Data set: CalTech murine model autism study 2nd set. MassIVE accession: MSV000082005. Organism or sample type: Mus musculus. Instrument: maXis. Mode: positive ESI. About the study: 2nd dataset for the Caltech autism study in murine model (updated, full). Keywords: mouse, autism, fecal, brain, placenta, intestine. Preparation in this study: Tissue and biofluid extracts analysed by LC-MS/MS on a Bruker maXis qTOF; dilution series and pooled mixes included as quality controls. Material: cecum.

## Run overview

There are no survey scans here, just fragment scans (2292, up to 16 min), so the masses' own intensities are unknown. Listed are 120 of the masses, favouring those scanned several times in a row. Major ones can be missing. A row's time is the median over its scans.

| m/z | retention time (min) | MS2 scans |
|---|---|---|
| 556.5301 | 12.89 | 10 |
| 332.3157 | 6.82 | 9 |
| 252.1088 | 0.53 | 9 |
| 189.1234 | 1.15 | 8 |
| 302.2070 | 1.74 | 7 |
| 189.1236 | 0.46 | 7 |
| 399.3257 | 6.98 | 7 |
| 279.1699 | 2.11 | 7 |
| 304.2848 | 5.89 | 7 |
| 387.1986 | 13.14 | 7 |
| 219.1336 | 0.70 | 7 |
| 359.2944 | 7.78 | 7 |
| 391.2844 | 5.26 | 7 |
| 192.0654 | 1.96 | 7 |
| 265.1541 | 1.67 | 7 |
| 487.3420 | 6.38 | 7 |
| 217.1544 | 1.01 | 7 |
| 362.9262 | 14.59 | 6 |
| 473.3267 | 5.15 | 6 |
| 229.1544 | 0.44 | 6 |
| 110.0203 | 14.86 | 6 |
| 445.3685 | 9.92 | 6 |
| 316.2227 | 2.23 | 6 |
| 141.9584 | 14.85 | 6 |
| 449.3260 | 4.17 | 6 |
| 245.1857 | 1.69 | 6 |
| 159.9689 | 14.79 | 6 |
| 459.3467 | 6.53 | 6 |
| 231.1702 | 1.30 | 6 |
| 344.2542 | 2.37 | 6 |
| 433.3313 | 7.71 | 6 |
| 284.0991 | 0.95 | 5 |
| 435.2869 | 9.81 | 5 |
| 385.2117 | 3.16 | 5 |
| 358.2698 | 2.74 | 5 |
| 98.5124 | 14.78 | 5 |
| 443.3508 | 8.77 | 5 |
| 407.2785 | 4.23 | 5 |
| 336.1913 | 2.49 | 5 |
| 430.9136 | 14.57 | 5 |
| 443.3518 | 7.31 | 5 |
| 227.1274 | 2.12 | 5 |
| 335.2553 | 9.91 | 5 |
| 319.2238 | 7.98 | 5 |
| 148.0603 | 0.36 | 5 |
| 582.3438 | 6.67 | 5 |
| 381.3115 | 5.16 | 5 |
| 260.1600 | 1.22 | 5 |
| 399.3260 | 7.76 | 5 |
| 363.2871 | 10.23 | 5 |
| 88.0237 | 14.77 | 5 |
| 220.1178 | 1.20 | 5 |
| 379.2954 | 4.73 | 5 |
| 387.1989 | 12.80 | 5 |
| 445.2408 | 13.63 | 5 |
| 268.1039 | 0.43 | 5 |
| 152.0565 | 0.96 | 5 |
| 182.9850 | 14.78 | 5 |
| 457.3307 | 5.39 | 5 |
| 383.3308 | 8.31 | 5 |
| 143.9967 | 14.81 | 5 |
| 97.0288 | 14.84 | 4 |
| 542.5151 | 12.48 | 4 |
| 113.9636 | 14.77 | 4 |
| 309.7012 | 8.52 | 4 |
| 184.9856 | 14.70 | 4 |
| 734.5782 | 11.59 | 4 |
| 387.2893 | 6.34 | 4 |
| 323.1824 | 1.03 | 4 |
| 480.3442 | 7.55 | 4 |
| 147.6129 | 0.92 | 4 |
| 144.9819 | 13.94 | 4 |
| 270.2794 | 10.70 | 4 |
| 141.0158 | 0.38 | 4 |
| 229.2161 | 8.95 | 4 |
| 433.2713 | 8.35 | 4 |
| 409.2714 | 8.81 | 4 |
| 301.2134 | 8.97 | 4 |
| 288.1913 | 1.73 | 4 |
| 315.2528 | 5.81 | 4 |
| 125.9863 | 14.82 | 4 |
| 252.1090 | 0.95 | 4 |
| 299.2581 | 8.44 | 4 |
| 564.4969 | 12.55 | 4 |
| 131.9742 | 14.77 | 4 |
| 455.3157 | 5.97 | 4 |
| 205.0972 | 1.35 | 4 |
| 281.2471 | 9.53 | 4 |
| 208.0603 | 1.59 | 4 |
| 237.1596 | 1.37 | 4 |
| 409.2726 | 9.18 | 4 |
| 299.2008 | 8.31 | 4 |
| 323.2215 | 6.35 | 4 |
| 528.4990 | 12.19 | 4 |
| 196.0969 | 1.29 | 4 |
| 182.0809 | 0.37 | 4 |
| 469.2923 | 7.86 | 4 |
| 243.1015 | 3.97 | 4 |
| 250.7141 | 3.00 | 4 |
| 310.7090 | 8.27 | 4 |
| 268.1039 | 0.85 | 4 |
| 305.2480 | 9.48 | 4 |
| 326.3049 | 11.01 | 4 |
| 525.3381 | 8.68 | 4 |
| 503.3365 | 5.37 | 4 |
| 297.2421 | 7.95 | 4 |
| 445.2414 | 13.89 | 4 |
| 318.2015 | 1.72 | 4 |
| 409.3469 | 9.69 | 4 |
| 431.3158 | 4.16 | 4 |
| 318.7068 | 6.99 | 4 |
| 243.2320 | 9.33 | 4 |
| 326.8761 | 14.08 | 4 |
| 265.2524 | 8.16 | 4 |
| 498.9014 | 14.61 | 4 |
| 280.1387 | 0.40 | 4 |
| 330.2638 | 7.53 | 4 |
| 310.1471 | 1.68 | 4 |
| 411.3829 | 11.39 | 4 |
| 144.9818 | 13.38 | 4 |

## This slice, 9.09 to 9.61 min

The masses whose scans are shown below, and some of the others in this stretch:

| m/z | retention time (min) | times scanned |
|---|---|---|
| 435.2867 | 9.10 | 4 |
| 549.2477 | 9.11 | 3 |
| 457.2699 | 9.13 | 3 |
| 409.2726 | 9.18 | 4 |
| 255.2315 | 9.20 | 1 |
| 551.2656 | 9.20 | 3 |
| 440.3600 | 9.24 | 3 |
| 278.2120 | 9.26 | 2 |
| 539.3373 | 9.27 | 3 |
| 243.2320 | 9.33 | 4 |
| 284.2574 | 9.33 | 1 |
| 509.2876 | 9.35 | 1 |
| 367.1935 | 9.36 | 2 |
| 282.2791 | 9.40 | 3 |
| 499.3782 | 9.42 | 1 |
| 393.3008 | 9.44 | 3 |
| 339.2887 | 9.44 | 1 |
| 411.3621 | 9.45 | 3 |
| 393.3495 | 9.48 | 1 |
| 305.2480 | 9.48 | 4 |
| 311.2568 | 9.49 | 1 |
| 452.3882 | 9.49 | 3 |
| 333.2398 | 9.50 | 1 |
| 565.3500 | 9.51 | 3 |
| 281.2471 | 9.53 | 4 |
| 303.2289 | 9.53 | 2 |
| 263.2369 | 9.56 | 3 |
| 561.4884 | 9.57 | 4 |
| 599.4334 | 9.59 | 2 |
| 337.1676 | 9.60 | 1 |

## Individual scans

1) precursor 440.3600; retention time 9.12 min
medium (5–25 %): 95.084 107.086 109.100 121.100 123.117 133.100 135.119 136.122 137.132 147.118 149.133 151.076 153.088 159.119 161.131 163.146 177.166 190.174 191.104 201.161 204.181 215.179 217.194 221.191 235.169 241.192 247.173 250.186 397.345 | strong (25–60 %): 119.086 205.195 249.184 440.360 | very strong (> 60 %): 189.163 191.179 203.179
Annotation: Tentative composition C30H47O2+. What was isolated is the M+1 isotope of that ion. (p = 0.80)

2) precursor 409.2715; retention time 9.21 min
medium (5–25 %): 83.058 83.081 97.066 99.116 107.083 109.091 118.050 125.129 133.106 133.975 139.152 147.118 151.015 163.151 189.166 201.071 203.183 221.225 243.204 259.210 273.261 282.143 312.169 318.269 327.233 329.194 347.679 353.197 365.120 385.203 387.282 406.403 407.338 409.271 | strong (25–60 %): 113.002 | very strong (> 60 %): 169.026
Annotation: By mass alone: 118.050 C4H8NO3+, 99.116 C7H15+, 97.066 C6H9O+.

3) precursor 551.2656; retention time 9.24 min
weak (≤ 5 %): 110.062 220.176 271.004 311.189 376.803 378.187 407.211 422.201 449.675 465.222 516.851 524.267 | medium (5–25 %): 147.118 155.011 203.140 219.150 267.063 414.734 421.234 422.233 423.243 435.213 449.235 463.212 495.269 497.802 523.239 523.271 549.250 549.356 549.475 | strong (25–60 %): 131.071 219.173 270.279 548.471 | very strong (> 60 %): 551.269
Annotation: Mass differences fit CO to 523.271. By mass alone: 147.118 C11H15+, 131.071 C6H11O3+.

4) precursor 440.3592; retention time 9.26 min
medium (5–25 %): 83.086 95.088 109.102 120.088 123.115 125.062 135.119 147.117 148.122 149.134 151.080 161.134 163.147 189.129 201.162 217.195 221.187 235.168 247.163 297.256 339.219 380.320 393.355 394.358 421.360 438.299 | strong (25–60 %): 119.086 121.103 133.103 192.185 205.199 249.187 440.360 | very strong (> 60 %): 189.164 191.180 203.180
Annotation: By mass alone: 161.134 C12H17+, 147.117 C11H15+, 119.086 C9H11+, 109.102 C8H13+, 83.086 C6H11+.

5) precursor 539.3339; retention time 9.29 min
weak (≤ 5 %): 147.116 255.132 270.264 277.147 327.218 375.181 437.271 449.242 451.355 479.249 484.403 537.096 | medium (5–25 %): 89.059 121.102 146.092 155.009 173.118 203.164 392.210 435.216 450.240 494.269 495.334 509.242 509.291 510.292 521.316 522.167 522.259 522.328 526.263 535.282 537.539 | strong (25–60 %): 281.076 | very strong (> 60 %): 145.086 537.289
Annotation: Ion formula C26H52O9P+; adduct and structure open. A better scan would help confirm this.

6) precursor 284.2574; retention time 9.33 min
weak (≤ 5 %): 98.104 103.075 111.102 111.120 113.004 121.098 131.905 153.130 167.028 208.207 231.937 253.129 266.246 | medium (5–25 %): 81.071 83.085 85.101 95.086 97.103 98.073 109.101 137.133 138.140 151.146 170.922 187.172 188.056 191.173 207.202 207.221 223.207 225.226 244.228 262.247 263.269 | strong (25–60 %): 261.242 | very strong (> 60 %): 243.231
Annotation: Tentative composition C17H34NO2+. (p = 0.88).
Peak formulas, by exact mass:
- 81.071: C6H9+
- 83.085: C6H11+
- 85.101: C6H13+
- 95.086: C7H11+
- 103.075: C5H11O2+
- 109.101: C8H13+
- 137.133: C10H17+
- 208.207: C14H26N+
- 223.207: C15H27O+
- 243.231: C15H31O2+
- 244.228: C14H30NO2+

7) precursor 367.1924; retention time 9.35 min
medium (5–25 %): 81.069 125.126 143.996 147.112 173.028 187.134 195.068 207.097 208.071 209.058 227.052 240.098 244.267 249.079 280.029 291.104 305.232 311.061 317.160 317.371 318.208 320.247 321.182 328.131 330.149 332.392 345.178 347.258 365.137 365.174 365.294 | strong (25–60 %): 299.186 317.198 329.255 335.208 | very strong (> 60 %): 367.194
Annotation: By mass alone: 147.112 C6H15N2O2+.

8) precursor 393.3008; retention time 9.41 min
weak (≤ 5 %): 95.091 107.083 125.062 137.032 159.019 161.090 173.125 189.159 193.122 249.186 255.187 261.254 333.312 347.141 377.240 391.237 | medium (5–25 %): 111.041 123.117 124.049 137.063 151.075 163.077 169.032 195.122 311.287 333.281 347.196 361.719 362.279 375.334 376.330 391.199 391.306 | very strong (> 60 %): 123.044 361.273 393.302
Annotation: Ion formula C24H41O4+; adduct and structure open. (p = 0.96).
Peak formulas, by exact mass:
- 123.044: C7H7O2+
- 123.117: C9H15+
- 151.075: C9H11O2+
- 163.077: C10H11O2+
- 193.122: C12H17O2+
- 249.186: C16H25O2+
- 333.281: C22H37O2+
- 361.273: C23H37O3+
- 362.279: C23H38O3+•
- 393.302: C24H41O4+ precursor

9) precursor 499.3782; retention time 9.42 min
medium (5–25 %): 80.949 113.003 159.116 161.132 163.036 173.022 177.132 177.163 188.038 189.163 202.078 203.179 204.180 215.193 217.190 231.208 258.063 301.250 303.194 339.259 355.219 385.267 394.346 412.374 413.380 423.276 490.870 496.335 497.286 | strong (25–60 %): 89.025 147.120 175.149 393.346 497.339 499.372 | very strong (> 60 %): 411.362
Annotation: Tentative composition C32H51O4+. Some main peaks are unassigned, so the spectrum may be mixed.

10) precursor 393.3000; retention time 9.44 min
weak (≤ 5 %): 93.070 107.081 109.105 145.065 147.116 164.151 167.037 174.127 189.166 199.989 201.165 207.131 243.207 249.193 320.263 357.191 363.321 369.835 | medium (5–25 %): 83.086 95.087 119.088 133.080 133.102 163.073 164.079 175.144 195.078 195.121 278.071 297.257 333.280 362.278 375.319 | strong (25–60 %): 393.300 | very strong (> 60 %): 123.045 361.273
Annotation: Ion C24H41O4+, likely [M+H]+ of C24H40O4; structure open. (p = 0.82).
Peak formulas, by exact mass:
- 83.086: C6H11+
- 93.070: C7H9+
- 123.045: C7H7O2+
- 133.102: C10H13+
- 145.065: C10H9O+
- 147.116: C11H15+
- 201.165: C15H21+
- 297.257: C22H33+
- 333.280: C22H37O2+
- 361.273: C23H37O3+
- 393.300: C24H41O4+ precursor

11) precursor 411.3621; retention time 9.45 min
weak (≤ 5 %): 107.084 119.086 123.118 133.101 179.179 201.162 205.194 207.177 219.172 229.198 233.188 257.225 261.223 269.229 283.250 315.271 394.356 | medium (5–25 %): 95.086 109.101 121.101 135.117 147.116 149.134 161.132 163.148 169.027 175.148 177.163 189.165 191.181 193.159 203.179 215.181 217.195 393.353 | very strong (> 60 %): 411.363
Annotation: Ion formula C29H47O+; adduct and structure open. (p = 1.00). Likely class: Prenol lipids.
Peak formulas, by exact mass:
- 95.086: C7H11+
- 109.101: C8H13+
- 119.086: C9H11+
- 121.101: C9H13+
- 123.118: C9H15+
- 133.101: C10H13+
- 135.117: C10H15+
- 147.116: C11H15+
- 161.132: C12H17+
- 163.148: C12H19+
- 175.148: C13H19+
- 177.163: C13H21+
- 179.179: C13H23+
- 189.165: C14H21+
- 191.181: C14H23+
- 193.159: C13H21O+
- 201.162: C15H21+
- 203.179: C15H23+
- 205.194: C15H25+
- 215.181: C16H23+
- 217.195: C16H25+
- 257.225: C19H29+
- 261.223: C18H29O+
- 315.271: C22H35O+
- 393.353: C29H45+
- 411.363: C29H47O+ precursor

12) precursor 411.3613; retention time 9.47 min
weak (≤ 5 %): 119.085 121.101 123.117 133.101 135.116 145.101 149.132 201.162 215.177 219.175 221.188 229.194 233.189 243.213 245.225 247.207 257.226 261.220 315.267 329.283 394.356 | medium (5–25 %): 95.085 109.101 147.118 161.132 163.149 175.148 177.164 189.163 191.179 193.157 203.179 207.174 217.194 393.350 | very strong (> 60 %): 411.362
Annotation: Ion formula C29H47O+; adduct and structure open. (p = 1.00).
Peak formulas, by exact mass:
- 95.085: C7H11+
- 109.101: C8H13+
- 119.085: C9H11+
- 121.101: C9H13+
- 123.117: C9H15+
- 133.101: C10H13+
- 135.116: C10H15+
- 145.101: C11H13+
- 147.118: C11H15+
- 149.132: C11H17+
- 161.132: C12H17+
- 163.149: C12H19+
- 175.148: C13H19+
- 177.164: C13H21+
- 189.163: C14H21+
- 191.179: C14H23+
- 193.157: C13H21O+
- 203.179: C15H23+
- 207.174: C14H23O+
- 217.194: C16H25+
- 219.175: C15H23O+
- 229.194: C17H25+
- 233.189: C16H25O+
- 245.225: C18H29+
- 247.207: C17H27O+
- 257.226: C19H29+
- 261.220: C18H29O+
- 315.267: C22H35O+
- 329.283: C23H37O+
- 393.350: C29H45+
- 411.362: C29H47O+ precursor

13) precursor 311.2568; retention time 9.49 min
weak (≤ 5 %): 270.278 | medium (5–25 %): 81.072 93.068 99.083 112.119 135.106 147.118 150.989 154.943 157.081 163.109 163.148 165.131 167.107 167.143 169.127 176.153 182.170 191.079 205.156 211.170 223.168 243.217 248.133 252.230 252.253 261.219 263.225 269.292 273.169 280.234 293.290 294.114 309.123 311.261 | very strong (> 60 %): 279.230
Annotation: Tentative composition C19H35O3+. Some main peaks are unassigned, so the spectrum may be mixed.

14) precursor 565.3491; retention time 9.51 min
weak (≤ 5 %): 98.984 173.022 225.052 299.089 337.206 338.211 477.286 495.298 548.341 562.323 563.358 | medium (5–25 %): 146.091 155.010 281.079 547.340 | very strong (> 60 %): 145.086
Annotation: Ion C28H54O9P+, likely [M+H]+ of C28H53O9P; structure open. (p = 0.95). Likely class: Glycerophospholipids.
Peak formulas, by exact mass:
- 145.086: C7H13O3+
- 155.010: C3H8O5P+
- 547.340: C28H52O8P+

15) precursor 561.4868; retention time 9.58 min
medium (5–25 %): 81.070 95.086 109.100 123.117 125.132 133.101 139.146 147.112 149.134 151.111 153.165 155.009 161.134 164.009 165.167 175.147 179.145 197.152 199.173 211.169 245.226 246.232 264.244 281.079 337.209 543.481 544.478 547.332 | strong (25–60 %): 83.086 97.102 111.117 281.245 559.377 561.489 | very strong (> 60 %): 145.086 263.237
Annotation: Ion formula C36H65O4+; adduct and structure open. A better scan would help confirm this. (p = 0.95).
Peak formulas, by exact mass:
- 81.070: C6H9+
- 83.086: C6H11+
- 95.086: C7H11+
- 97.102: C7H13+
- 109.100: C8H13+
- 111.117: C8H15+
- 123.117: C9H15+
- 125.132: C9H17+
- 133.101: C10H13+
- 145.086: C7H13O3+
- 151.111: C10H15O+
- 175.147: C13H19+
- 211.169: C13H23O2+
- 245.226: C18H29+
- 263.237: C18H31O+
- 543.481: C36H63O3+
- 561.489: C36H65O4+ precursor

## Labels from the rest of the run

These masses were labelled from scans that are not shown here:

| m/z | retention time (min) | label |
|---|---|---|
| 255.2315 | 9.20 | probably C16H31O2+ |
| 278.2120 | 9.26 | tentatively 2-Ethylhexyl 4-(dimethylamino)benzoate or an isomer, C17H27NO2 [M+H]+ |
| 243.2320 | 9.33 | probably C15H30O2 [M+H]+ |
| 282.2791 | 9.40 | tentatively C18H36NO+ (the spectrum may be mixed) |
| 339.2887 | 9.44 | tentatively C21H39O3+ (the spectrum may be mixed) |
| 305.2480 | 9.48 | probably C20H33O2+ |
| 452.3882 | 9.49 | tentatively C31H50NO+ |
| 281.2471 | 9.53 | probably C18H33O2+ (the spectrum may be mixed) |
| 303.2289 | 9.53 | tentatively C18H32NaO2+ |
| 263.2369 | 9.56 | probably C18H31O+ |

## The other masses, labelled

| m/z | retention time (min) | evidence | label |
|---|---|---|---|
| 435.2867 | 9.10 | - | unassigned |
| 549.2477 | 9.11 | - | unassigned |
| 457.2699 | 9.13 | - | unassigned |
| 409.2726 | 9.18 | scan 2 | unassigned |
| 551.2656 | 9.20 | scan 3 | unassigned |
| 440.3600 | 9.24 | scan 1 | perhaps an isotope peak of C30H47O2+ |
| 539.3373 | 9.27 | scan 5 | probably C26H52O9P+ |
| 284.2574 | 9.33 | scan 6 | tentatively C17H34NO2+ |
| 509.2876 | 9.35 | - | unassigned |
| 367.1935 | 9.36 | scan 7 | unassigned |
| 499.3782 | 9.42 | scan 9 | tentatively C32H51O4+ (the spectrum may be mixed) |
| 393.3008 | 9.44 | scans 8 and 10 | probably C24H40O4 [M+H]+ |
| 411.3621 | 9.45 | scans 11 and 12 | C29H47O+ |
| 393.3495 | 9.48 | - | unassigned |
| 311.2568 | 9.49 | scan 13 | tentatively C19H35O3+ (the spectrum may be mixed) |
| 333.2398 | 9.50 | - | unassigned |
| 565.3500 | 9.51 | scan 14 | probably C28H53O9P [M+H]+ |
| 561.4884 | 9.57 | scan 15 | probably C36H65O4+ |
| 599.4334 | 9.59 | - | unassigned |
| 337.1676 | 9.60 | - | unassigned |